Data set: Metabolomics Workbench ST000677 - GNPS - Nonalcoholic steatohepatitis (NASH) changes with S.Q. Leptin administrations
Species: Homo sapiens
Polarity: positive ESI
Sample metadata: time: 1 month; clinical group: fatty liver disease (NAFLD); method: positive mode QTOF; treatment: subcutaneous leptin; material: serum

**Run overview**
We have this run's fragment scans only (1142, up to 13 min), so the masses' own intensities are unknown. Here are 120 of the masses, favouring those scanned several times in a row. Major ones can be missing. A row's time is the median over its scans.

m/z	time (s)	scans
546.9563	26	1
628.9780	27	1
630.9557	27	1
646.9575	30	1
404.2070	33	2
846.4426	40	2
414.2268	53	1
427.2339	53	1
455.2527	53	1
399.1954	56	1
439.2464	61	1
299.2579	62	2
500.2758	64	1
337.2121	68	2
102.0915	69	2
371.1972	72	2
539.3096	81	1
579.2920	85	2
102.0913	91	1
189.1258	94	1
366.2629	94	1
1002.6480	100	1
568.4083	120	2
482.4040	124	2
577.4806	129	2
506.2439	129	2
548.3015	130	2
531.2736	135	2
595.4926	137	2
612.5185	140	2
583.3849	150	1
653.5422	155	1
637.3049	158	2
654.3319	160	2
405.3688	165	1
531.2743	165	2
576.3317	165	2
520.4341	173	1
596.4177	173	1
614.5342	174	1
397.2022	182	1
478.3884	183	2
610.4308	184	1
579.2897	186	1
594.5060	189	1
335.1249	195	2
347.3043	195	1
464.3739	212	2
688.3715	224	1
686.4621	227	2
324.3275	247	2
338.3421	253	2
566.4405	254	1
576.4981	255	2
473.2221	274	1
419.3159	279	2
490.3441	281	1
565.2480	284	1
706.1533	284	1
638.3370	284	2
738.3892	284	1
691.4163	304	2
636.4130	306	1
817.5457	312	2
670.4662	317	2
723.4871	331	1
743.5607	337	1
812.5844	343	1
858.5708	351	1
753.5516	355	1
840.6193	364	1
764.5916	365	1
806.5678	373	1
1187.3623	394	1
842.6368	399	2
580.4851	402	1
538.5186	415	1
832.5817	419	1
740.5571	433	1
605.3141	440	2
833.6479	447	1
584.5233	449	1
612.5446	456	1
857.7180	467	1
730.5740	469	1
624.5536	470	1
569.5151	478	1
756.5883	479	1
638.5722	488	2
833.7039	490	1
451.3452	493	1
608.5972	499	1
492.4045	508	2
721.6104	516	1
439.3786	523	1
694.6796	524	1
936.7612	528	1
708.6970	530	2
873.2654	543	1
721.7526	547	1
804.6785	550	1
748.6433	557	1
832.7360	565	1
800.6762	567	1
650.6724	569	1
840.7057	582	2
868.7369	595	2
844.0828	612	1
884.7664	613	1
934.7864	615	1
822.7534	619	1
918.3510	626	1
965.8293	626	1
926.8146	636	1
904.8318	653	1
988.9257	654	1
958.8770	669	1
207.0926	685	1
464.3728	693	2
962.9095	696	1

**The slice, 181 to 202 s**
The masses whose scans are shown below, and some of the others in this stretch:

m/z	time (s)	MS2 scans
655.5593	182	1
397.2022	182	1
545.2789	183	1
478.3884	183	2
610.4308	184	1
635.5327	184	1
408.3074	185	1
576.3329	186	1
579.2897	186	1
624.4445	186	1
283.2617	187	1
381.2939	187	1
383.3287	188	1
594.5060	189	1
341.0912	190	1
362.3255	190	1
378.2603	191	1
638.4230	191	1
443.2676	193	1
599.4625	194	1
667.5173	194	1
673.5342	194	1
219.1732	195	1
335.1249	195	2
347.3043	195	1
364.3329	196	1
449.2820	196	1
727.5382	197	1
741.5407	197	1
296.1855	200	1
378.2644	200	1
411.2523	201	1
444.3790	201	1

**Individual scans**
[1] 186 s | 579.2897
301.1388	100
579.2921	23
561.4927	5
Ion formula probably C32H44NaO8+. A better scan would help confirm this.

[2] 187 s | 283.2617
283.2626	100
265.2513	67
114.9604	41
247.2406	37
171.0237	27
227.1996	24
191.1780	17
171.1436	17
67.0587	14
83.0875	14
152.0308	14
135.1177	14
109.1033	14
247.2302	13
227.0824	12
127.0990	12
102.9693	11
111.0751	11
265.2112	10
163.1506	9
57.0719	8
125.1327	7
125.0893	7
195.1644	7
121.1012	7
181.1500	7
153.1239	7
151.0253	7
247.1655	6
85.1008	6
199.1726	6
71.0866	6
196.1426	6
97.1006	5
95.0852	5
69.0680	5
Ion formula C18H35O2+; adduct and structure open.

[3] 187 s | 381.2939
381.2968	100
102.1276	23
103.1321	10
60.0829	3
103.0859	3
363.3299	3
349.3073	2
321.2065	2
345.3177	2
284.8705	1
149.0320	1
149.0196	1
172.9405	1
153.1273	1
Fragments with one fitting formula: 103.0859 C4H11N2O+, 102.1276 C6H16N+. Formula: undetermined. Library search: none.

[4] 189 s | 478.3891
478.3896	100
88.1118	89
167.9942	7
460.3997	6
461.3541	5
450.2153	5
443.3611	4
Ion formula C29H52NO4+; adduct and structure open. A better scan would help confirm this.
Annotated peaks:
- 478.3896 = C29H52NO4+ (precursor)
- 88.1118 = C5H14N+

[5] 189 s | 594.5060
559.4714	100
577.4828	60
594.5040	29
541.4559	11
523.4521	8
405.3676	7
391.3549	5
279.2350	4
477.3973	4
C36H68NO5+; most likely C36H64O5 as [M+NH4]+. No structure assigned.
Annotated peaks:
- 594.5040 = C36H68NO5+ (precursor)
- 577.4828 = C36H65O5+ (loss of NH3)
- 559.4714 = C36H63O4+ (loss of H2O + NH3)
- 523.4521 = C36H59O2+
- 391.3549 = C26H47O2+

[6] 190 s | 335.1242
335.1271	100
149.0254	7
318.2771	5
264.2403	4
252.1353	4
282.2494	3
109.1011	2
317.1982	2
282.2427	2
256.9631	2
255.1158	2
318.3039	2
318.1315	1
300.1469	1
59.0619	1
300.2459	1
Ion formula C19H20NaO4+; adduct and structure open. Another ion of the same compound would help confirm this.

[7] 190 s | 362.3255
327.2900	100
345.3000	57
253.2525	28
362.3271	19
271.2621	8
Likely the lipid MG 17:0 (C20H40O4, [M+NH4]+).
Annotated peaks:
- 362.3271 = C20H44NO4+ (precursor)
- 345.3000 = C20H41O4+ (loss of NH3)
- 327.2900 = C20H39O3+ (loss of H2O + NH3)
- 271.2621 = C17H35O2+ (loss of C3H9NO2)
- 253.2525 = C17H33O+

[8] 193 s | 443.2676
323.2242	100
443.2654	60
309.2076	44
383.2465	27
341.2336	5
Neutral losses: C2H4O2 to 383.2465. Formula candidates: C29H35N2O2+, score 0.25. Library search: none.

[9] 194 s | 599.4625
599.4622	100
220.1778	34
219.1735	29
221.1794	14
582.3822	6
Comes out with scan 5, and the two masses fit one molecule, C36H64O5, as [M+NH4]+ there and [M+Na]+ here. That would make the ion C36H64NaO5+.

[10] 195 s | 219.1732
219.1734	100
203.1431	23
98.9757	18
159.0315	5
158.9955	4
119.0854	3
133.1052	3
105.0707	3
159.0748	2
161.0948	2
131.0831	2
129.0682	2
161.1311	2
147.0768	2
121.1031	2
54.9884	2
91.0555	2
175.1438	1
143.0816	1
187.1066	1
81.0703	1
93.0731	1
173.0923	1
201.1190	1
Fragments with one fitting formula: 119.0854 C9H11+, 105.0707 C8H9+. Formula: undetermined. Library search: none.

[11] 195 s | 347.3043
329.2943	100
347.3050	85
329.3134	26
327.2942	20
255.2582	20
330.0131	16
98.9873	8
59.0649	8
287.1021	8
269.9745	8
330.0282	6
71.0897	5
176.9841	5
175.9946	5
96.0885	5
Neutral losses: H2O to 329.2943. Formula candidates: C22H39N2O+, score 0.73. Top candidate: [M+H]+ of C22H38N2O. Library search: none.

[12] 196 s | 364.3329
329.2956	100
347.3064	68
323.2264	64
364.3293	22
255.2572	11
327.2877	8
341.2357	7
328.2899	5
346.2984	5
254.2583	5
Neutral losses: NH3 to 347.3064, H2O + NH3 to 329.2956. Formula: undetermined. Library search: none.

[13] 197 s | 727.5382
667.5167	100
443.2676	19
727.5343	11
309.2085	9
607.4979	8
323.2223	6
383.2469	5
Neutral losses: C2H4O2 to 667.5167. Formula candidates: C40H76N2O7P+, score 0.27. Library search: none.

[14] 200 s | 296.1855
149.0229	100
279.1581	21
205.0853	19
Likely Dibutyl phthalate, CCCCOC(=O)c1ccccc1C(=O)OCCCC or a close isomer (C16H22O4, [M+NH4]+). Class: Benzene and substituted derivatives.
Possible structures for C16H22O4 [M+NH4]+ (probability):
- Dibutyl phthalate, CCCCOC(=O)c1ccccc1C(=O)OCCCC (0.45)
- Diisobutyl phthalate, CC(C)COC(=O)c1ccccc1C(=O)OCC(C)C (0.03)
- other (0.52)
Annotated peaks:
- 279.1581 = C16H23O4+ (loss of NH3)
- 149.0229 = C8H5O3+

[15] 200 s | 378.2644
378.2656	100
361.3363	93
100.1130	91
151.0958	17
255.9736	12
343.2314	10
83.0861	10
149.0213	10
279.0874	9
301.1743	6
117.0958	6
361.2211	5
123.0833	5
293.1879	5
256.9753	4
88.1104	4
Fragments with one fitting formula: 100.1130 C6H14N+, 83.0861 C6H11+. Formula: undetermined. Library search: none.

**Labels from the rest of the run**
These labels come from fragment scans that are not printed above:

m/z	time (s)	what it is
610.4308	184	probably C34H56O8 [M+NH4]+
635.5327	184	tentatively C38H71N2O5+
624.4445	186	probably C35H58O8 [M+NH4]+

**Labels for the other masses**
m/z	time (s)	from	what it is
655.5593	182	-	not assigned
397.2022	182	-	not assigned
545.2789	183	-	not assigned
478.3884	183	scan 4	probably C29H52NO4+
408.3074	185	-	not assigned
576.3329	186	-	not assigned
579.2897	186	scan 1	tentatively C32H44NaO8+
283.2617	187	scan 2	probably C18H35O2+
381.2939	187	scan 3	not assigned
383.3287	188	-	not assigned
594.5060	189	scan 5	probably C36H64O5 [M+NH4]+
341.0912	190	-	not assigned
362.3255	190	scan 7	likely MG 17:0, C20H40O4 [M+NH4]+
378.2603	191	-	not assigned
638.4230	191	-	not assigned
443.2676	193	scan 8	not assigned
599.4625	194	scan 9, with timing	probably [M+Na]+ of the molecule that gives 594.5060 (C36H64O5)
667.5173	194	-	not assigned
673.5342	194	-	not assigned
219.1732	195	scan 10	not assigned
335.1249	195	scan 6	probably C19H20NaO4+
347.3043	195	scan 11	not assigned
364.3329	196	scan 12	not assigned
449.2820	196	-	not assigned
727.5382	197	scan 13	not assigned
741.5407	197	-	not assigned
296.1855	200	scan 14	likely Dibutyl phthalate or an isomer, C16H22O4 [M+NH4]+, usually a lab contaminant
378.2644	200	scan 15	not assigned
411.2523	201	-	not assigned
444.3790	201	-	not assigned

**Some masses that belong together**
- At 189 s, 2 masses probably come from one molecule, C36H64O5: 594.5060 [M+NH4]+ and 599.4625 [M+Na]+.